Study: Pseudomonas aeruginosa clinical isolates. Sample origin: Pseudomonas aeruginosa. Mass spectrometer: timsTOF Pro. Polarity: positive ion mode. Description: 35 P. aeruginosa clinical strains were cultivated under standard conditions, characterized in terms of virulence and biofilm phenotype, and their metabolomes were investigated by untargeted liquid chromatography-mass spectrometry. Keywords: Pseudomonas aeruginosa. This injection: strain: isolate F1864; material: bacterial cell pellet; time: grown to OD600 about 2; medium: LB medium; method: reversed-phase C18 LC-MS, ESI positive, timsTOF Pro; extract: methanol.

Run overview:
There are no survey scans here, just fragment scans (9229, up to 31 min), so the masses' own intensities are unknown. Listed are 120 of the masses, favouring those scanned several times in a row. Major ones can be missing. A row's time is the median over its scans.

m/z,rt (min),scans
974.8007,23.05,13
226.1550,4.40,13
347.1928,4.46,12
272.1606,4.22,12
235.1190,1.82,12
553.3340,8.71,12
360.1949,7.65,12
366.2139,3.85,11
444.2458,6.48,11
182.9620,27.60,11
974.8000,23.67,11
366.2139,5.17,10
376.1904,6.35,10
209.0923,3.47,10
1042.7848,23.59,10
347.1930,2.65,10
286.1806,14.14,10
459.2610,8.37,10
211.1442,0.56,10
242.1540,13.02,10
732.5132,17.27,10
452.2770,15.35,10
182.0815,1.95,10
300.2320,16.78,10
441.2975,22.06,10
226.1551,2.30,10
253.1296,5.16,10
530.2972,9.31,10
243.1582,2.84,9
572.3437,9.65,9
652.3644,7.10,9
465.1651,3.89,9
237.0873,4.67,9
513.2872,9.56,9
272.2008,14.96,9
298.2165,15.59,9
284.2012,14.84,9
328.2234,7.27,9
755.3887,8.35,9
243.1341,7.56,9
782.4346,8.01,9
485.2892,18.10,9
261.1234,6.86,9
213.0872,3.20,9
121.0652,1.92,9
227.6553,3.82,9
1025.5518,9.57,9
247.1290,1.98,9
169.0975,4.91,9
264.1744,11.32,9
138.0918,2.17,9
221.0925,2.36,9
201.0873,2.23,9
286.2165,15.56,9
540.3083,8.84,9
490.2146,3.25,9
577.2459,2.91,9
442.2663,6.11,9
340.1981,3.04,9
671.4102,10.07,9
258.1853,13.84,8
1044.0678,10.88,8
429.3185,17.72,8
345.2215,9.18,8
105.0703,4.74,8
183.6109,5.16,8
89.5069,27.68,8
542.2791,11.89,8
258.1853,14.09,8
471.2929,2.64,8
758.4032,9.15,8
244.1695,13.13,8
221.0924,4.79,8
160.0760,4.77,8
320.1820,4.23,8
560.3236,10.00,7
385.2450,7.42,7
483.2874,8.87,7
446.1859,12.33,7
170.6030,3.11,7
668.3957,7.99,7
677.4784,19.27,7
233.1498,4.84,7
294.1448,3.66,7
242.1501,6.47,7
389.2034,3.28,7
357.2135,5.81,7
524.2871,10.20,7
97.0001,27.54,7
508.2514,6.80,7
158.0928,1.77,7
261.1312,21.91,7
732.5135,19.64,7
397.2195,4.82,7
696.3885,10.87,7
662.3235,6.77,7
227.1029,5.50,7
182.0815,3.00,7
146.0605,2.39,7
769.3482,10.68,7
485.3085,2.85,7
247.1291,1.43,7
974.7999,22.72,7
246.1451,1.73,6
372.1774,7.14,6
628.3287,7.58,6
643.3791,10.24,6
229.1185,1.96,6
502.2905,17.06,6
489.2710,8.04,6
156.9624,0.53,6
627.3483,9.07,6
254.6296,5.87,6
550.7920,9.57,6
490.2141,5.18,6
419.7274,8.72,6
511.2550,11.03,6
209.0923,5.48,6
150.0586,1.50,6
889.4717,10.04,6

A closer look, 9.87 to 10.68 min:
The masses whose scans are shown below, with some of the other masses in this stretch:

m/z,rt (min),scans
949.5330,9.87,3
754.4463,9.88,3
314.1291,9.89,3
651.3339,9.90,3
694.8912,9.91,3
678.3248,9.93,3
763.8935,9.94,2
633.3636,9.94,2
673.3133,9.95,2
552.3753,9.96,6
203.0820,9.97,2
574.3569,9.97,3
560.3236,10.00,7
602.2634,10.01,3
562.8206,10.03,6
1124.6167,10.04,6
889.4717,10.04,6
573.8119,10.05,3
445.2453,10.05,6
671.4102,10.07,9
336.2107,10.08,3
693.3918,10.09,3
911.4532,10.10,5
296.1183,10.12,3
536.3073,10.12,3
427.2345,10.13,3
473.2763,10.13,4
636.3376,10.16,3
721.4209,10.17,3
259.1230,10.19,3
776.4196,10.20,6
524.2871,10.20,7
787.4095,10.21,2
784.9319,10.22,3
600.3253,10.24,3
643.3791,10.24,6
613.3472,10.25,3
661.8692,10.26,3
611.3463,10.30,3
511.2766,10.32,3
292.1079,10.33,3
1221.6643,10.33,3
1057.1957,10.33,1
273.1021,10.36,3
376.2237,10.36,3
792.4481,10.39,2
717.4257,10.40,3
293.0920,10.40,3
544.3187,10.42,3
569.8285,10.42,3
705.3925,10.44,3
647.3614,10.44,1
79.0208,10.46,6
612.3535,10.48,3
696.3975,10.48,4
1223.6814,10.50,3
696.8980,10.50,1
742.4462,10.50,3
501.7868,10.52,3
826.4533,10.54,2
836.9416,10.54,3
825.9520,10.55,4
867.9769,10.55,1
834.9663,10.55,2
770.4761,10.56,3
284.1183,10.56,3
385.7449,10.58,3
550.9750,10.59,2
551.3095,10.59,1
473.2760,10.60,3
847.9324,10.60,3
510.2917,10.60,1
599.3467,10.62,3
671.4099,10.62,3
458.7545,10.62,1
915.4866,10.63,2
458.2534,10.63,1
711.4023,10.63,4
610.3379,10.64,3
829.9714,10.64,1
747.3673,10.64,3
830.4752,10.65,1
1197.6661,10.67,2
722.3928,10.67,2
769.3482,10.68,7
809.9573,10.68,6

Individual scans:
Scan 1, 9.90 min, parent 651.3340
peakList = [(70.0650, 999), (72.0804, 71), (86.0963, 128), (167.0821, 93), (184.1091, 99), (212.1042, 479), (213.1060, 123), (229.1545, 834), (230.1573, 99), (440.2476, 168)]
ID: Small ions: 167.0821 C8H11N2O2+, 86.0963 C5H12N+, 72.0804 C4H10N+, 70.0650 C4H8N+. Possible markers: 70.0650 (proline immonium).

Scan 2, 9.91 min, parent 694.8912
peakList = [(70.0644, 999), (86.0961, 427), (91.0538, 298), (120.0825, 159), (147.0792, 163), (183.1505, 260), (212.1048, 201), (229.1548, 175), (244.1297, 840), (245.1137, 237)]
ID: Small ions: 91.0538 C7H7+, 86.0961 C5H12N+. Possible markers: 91.0538 (benzyl or tropylium), 86.0961 (leucine or isoleucine immonium).

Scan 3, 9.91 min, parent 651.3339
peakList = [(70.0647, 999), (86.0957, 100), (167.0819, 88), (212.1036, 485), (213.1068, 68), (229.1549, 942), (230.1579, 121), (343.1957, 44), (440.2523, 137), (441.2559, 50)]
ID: Small ions: 167.0819 C8H11N2O2+, 70.0647 C4H8N+. Possible markers: 70.0647 (proline immonium).

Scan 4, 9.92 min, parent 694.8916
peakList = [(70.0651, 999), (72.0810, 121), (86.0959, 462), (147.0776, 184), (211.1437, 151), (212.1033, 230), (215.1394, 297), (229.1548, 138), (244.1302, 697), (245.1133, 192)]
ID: Small ions: 86.0959 C5H12N+, 72.0810 C4H10N+, 70.0651 C4H8N+. Possible markers: 86.0959 (leucine or isoleucine immonium), 70.0651 (proline immonium).

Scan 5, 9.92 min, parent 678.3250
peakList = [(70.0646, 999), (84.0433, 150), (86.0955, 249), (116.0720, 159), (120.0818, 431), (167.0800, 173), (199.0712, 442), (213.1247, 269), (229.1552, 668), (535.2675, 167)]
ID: Small ions: 70.0646 C4H8N+. Possible markers: 70.0646 (proline immonium).

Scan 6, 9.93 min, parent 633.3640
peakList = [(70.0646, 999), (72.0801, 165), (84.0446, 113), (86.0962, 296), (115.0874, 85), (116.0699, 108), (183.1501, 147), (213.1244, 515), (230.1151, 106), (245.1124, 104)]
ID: Small ions: 115.0874 C5H11N2O+, 86.0962 C5H12N+, 84.0446 C4H6NO+, 72.0801 C4H10N+, 70.0646 C4H8N+. Possible markers: 86.0962 (leucine or isoleucine immonium), 70.0646 (proline immonium).

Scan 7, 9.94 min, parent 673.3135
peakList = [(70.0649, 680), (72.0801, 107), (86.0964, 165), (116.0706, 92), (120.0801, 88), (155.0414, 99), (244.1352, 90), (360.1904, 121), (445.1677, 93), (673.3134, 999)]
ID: Small ions: 116.0706 C5H10NO2+, 86.0964 C5H12N+, 72.0801 C4H10N+, 70.0649 C4H8N+. Possible markers: 86.0964 (leucine or isoleucine immonium), 70.0649 (proline immonium).

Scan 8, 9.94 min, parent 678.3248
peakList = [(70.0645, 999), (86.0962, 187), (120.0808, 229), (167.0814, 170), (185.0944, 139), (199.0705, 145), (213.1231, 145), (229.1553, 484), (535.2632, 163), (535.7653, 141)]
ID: Small ions: 120.0808 C8H10N+, 86.0962 C5H12N+, 70.0645 C4H8N+. Possible markers: 120.0808 (phenylalanine immonium), 86.0962 (leucine or isoleucine immonium), 70.0645 (proline immonium).

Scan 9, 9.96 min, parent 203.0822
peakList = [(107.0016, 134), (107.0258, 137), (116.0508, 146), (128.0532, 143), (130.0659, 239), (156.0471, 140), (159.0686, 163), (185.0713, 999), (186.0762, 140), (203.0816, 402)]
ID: Tentatively Vasicinone, O=c1c2ccccc2nc2n1CCC2O (C11H10N2O2, [M+H]+). Confidence 0.61.
Peak assignments: m/z 130.0659 C9H8N+ loss of C2H3NO2; m/z 159.0686 C10H9NO+•; m/z 185.0713 C11H9N2O+ loss of H2O; m/z 203.0816 precursor
Candidates for C11H10N2O2 [M+H]+, with the chance of each: Vasicinone, O=c1c2ccccc2nc2n1CCC2O (61%); something else (39%)

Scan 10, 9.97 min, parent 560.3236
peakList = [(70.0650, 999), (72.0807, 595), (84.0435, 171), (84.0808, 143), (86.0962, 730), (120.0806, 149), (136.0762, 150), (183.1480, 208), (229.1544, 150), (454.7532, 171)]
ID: Small ions: 136.0762 C8H10NO+, 120.0806 C8H10N+, 86.0962 C5H12N+, 84.0808 C5H10N+, 72.0807 C4H10N+, 70.0650 C4H8N+. Possible markers: 136.0762 (tyrosine immonium), 86.0962 (leucine or isoleucine immonium), 70.0650 (proline immonium).

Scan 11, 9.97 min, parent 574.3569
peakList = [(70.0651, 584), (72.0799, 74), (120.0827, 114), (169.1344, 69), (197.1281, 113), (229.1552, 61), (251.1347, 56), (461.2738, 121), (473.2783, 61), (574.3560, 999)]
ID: Ion C28H49N5NaO6+, likely [M+Na]+ of C28H49N5O6; structure open. Another ion of the same compound would help confirm this. Confidence 0.86.
Peak assignments: m/z 70.0651 C4H8N+; m/z 72.0799 C4H10N+; m/z 169.1344 C9H17N2O+; m/z 197.1281 C10H17N2O2+; m/z 229.1552 C11H21N2O3+; m/z 251.1347 C8H19N4O5+; m/z 461.2738 C22H38N4NaO5+; m/z 473.2783 C25H37N4O5+; m/z 574.3560 precursor

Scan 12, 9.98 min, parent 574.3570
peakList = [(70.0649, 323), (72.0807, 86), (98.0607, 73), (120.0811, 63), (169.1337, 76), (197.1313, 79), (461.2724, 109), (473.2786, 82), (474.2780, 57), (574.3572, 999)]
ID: Ion C28H49N5NaO6+, likely [M+Na]+ of C28H49N5O6; structure open. Another ion of the same compound would help confirm this. Confidence 0.85.
Peak assignments: m/z 70.0649 C4H8N+; m/z 72.0807 C4H10N+; m/z 98.0607 C5H8NO+; m/z 120.0811 C8H10N+; m/z 169.1337 C9H17N2O+; m/z 461.2724 C22H38N4NaO5+; m/z 473.2786 C25H37N4O5+; m/z 574.3572 precursor

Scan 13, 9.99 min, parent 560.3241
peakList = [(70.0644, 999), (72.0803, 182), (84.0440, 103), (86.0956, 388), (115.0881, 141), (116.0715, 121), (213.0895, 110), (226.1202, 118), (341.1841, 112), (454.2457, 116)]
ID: Small ions: 116.0715 C5H10NO2+, 84.0440 C4H6NO+, 72.0803 C4H10N+, 70.0644 C4H8N+. Possible markers: 70.0644 (proline immonium).

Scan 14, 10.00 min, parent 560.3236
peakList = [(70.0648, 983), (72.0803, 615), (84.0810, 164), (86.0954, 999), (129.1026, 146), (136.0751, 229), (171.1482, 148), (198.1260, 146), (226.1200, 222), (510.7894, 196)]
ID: Small ions: 129.1026 C6H13N2O+, 84.0810 C5H10N+, 72.0803 C4H10N+, 70.0648 C4H8N+. Possible markers: 84.0810 (lysine or pipecolate immonium), 70.0648 (proline immonium).

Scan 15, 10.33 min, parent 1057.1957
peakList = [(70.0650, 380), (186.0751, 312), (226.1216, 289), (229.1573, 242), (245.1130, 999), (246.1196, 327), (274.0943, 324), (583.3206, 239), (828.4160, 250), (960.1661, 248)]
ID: Small ions: 70.0650 C4H8N+. Possible markers: 70.0650 (proline immonium).

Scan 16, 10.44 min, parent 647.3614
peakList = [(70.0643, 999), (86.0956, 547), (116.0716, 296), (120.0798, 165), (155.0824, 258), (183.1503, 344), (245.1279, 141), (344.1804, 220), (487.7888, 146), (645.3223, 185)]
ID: Not annotated.

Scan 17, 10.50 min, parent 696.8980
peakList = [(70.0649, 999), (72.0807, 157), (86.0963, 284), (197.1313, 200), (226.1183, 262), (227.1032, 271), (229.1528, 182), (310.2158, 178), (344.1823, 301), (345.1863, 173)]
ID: Small ions: 86.0963 C5H12N+, 72.0807 C4H10N+, 70.0649 C4H8N+. Possible markers: 86.0963 (leucine or isoleucine immonium), 70.0649 (proline immonium).

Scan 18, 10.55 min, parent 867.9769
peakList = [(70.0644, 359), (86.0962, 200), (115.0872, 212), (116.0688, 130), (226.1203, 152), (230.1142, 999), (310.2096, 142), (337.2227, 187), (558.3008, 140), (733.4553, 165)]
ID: Small ions: 115.0872 C5H11N2O+, 86.0962 C5H12N+. Possible markers: 86.0962 (leucine or isoleucine immonium).

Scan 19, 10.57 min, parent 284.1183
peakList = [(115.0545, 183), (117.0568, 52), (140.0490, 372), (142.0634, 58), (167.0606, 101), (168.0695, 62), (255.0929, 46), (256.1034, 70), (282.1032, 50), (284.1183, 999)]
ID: Ion C19H14N3+, likely [M+H]+ of C19H13N3; structure open. A better scan would help confirm this. Confidence 0.79.
Peak assignments: m/z 115.0545 C9H7+; m/z 140.0490 C10H6N+; m/z 167.0606 C11H7N2+; m/z 255.0929 C18H11N2+ loss of CH3N; m/z 284.1183 precursor
Candidates for C19H13N3 [M+H]+, with the chance of each: Eudistomin U, c1ccc2c(-c3nccc4c3[nH]c3ccccc34)c[nH]c2c1 (27%); Marinoquinoline E, c1ccc2c(c1)nc(-c1c[nH]c3ccccc13)c1[nH]ccc12 (9%); 1-(2H-indol-3-yl)-9H-pyrido[3,4-b]indole, c1ccc2c(c1)=NCC=2c1nccc2c1[nH]c1ccccc12 (4%); something else (60%)

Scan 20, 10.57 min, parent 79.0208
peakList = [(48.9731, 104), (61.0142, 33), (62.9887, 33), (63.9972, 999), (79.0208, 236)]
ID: Likely Dimethyl sulfoxide, C[S+](C)[O-] (C2H6OS, [M+H]+). Confidence 0.78.
Candidates for C2H6OS [M+H]+, with the chance of each: Dimethyl sulfoxide, C[S+](C)[O-] (78%); something else (22%)

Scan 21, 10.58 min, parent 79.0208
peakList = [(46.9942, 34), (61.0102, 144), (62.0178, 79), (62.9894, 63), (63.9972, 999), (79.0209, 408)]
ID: Likely Dimethyl sulfoxide, C[S+](C)[O-] (C2H6OS, [M+H]+). Confidence 0.78.
Peak assignments: m/z 61.0102 C2H5S+ loss of H2O; m/z 62.9894 CH3OS+ loss of CH4; m/z 79.0209 precursor
Candidates for C2H6OS [M+H]+, with the chance of each: Dimethyl sulfoxide, C[S+](C)[O-] (78%); something else (22%)

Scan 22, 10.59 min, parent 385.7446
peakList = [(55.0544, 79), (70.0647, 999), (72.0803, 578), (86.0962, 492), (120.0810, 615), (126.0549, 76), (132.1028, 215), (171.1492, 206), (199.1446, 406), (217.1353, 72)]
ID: Small ions: 132.1028 C6H14NO2+, 120.0810 C8H10N+, 86.0962 C5H12N+, 72.0803 C4H10N+, 70.0647 C4H8N+, 55.0544 C4H7+. Possible markers: 120.0810 (phenylalanine immonium), 86.0962 (leucine or isoleucine immonium), 70.0647 (proline immonium).

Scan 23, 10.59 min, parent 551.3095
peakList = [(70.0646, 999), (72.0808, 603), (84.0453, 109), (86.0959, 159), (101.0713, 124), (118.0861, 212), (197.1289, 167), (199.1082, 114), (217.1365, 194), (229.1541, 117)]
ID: Small ions: 118.0861 C5H12NO2+, 101.0713 C4H9N2O+, 86.0959 C5H12N+, 84.0453 C4H6NO+, 72.0808 C4H10N+, 70.0646 C4H8N+. Possible markers: 86.0959 (leucine or isoleucine immonium), 70.0646 (proline immonium).

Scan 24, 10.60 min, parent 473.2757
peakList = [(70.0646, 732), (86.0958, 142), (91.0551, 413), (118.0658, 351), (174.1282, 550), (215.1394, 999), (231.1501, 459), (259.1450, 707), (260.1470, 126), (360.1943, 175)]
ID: Ion formula probably C25H37N4O5+. Confidence 0.71.
Peak assignments: m/z 70.0646 C4H8N+; m/z 86.0958 C5H12N+; m/z 91.0551 C7H7+; m/z 118.0658 C8H8N+; m/z 174.1282 C12H16N+; m/z 215.1394 C10H19N2O3+; m/z 231.1501 C14H19N2O+; m/z 259.1450 C15H19N2O2+

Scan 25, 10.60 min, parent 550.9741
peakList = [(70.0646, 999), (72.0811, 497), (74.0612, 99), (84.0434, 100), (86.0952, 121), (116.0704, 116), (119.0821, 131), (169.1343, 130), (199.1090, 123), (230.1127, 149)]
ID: Small ions: 169.1343 C9H17N2O+, 116.0704 C5H10NO2+, 72.0811 C4H10N+, 70.0646 C4H8N+. Possible markers: 70.0646 (proline immonium).

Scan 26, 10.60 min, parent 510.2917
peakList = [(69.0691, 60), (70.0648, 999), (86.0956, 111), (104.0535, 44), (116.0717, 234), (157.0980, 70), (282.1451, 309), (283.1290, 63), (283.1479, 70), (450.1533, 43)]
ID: Ion C24H40N5O7+, likely [M+H]+ of C24H39N5O7; structure open. Confidence 0.90.
Peak assignments: m/z 69.0691 C5H9+; m/z 70.0648 C4H8N+; m/z 86.0956 C5H12N+; m/z 116.0717 C5H10NO2+; m/z 157.0980 C7H13N2O2+; m/z 282.1451 C13H20N3O4+; m/z 283.1290 C13H19N2O5+
Candidates for C24H39N5O7 [M+H]+, with the chance of each: CCC(C)C(NC(=O)C1CCCN1C(=O)C(CO)NC(=O)C1CCCN1)C(=O)N1CCCC1C(=O)O (in silico) (16%); CCC(C)C(NC(=O)C1CCCN1C(=O)C1CCCN1C(=O)C(N)CO)C(=O)N1CCCC1C(=O)O (in silico) (5%); something else (79%)

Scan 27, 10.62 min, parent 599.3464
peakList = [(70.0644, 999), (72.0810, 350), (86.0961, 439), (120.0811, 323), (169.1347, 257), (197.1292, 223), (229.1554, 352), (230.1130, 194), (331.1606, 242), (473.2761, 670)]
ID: Small ions: 169.1347 C9H17N2O+, 120.0811 C8H10N+, 86.0961 C5H12N+, 72.0810 C4H10N+, 70.0644 C4H8N+. Possible markers: 120.0811 (phenylalanine immonium), 86.0961 (leucine or isoleucine immonium), 70.0644 (proline immonium).

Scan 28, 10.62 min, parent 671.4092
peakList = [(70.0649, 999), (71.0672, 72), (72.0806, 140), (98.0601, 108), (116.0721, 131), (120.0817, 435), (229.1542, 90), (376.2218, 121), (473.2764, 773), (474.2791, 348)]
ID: Ion formula probably C35H55N6O7+. Confidence 0.52.
Peak assignments: m/z 70.0649 C4H8N+; m/z 72.0806 C4H10N+; m/z 98.0601 C5H8NO+; m/z 120.0817 C8H10N+; m/z 229.1542 C11H21N2O3+; m/z 473.2764 C25H37N4O5+
Candidates for C35H54N6O7 [M+H]+, with the chance of each: CC(C)CC(NC(=O)C(Cc1ccccc1)NC(=O)C1CCCN1C(=O)C1CCCN1C(=O)C(NC(=O)C(N)C(C)C)C(C)C)C(=O)O (13%); something else (87%)

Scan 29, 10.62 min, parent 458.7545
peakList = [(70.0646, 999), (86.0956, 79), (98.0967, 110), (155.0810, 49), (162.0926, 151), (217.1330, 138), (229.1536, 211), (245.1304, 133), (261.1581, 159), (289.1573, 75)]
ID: Small ions: 98.0967 C6H12N+, 70.0646 C4H8N+. Possible markers: 70.0646 (proline immonium).

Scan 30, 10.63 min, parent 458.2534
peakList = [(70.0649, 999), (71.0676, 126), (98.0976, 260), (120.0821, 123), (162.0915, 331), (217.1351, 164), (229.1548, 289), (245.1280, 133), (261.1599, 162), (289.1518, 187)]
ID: Small ions: 70.0649 C4H8N+. Possible markers: 70.0649 (proline immonium).

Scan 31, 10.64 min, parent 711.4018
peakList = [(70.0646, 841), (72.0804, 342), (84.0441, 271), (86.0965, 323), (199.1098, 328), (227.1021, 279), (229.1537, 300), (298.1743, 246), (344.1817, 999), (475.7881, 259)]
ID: Small ions: 86.0965 C5H12N+, 84.0441 C4H6NO+, 72.0804 C4H10N+, 70.0646 C4H8N+. Possible markers: 86.0965 (leucine or isoleucine immonium), 84.0441 (glutamate or glutamine fragment), 70.0646 (proline immonium).

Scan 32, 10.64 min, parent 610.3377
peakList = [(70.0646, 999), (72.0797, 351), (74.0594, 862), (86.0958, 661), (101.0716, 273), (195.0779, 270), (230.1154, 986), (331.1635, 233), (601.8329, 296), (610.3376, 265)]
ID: Small ions: 101.0716 C4H9N2O+, 86.0958 C5H12N+, 74.0594 C3H8NO+, 70.0646 C4H8N+. Possible markers: 86.0958 (leucine or isoleucine immonium), 70.0646 (proline immonium).

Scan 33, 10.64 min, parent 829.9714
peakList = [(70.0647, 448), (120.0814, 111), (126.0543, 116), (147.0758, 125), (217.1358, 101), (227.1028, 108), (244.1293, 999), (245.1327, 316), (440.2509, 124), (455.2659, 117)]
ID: Small ions: 120.0814 C8H10N+, 70.0647 C4H8N+. Possible markers: 70.0647 (proline immonium).

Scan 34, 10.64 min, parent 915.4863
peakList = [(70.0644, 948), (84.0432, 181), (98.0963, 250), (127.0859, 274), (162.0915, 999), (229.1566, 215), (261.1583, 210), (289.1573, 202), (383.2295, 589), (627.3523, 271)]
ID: Small ions: 98.0963 C6H12N+, 70.0644 C4H8N+. Possible markers: 70.0644 (proline immonium).

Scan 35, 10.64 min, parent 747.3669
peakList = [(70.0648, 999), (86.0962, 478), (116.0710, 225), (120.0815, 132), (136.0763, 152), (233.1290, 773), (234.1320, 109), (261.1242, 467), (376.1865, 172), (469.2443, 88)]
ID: Small ions: 136.0763 C8H10NO+, 120.0815 C8H10N+, 116.0710 C5H10NO2+, 86.0962 C5H12N+, 70.0648 C4H8N+. Possible markers: 136.0763 (tyrosine immonium), 86.0962 (leucine or isoleucine immonium), 70.0648 (proline immonium).

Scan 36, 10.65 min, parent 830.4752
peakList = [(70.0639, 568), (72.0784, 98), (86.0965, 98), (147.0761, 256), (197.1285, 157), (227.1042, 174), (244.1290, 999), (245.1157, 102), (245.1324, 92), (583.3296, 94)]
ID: Small ions: 147.0761 C5H11N2O3+, 86.0965 C5H12N+.

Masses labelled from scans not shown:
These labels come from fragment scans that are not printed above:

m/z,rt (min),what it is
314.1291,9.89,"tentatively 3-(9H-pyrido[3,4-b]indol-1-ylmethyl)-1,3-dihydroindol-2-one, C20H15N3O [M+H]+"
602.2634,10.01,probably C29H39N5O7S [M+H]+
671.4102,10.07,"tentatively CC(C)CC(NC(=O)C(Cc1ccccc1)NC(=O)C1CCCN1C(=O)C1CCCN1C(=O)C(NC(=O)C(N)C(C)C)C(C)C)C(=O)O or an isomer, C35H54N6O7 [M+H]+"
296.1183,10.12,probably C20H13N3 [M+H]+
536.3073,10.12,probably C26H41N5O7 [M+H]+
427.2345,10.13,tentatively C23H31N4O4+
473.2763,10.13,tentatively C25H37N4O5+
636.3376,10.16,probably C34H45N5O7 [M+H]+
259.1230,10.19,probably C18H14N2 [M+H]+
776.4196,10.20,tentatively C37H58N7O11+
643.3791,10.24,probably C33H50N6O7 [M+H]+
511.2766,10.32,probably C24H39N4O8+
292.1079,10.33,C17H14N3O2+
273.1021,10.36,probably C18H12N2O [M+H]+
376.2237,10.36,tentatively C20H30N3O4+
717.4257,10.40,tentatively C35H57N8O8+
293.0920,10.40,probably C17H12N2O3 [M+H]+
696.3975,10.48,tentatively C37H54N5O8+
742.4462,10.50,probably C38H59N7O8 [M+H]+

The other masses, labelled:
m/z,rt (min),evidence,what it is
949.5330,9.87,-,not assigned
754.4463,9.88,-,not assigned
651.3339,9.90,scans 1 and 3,not assigned
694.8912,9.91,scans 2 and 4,not assigned
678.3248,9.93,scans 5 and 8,not assigned
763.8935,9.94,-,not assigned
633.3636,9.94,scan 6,not assigned
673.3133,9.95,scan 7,not assigned
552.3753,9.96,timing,probably [M+H]+ of the molecule that gives 574.3569 (C28H49N5O6)
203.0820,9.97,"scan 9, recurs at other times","tentatively Vasicinone, C11H10N2O2 [M+H]+ (perhaps background, or a peak's tail)"
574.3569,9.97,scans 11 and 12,probably C28H49N5O6 [M+Na]+
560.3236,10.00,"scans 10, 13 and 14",not assigned
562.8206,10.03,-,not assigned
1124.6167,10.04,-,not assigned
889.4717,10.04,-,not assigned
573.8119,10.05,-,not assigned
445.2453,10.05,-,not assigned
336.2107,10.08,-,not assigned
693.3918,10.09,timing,probably [M+Na]+ of the molecule that gives 671.4102 (C35H54N6O7)
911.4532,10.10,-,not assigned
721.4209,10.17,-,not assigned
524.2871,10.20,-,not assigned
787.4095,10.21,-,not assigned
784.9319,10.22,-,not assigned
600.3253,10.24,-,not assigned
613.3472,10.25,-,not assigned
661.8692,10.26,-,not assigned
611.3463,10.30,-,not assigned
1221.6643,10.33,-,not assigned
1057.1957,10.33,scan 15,not assigned
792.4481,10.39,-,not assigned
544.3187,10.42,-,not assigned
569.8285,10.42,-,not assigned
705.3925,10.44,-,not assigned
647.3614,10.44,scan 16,not assigned
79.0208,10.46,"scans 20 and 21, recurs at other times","likely Dimethyl sulfoxide, C2H6OS [M+H]+, usually a lab contaminant (perhaps background, or a peak's tail)"
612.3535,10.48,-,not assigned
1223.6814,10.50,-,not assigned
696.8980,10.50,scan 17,not assigned
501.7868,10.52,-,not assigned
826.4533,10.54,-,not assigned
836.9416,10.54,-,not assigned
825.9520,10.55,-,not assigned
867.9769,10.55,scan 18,not assigned
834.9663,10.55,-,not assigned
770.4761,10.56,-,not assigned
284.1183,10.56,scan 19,probably C19H13N3 [M+H]+
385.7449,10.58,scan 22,not assigned
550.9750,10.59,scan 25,not assigned
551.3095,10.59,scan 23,not assigned
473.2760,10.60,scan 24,tentatively C25H37N4O5+
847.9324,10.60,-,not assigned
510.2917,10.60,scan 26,probably C24H39N5O7 [M+H]+
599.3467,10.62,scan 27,not assigned
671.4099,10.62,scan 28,tentatively C35H55N6O7+
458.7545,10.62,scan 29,not assigned
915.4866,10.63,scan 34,not assigned
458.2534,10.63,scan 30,not assigned
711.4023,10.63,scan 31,not assigned
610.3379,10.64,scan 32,not assigned
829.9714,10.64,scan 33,not assigned
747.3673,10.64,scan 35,not assigned
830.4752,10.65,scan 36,not assigned
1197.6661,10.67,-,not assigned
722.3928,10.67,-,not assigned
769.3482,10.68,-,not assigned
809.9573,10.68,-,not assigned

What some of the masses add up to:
- At 9.97 min, 2 masses probably come from one molecule, C28H49N5O6: 574.3569 [M+Na]+ and 552.3753 [M+H]+.
- At 10.07 min, 2 masses probably come from one molecule, tentatively CC(C)CC(NC(=O)C(Cc1ccccc1)NC(=O)C1CCCN1C(=O)C1CCCN1C(=O)C(NC(=O)C(N)C(C)C)C(C)C)C(=O)O or an isomer (C35H54N6O7): 671.4102 [M+H]+ and 693.3918 [M+Na]+.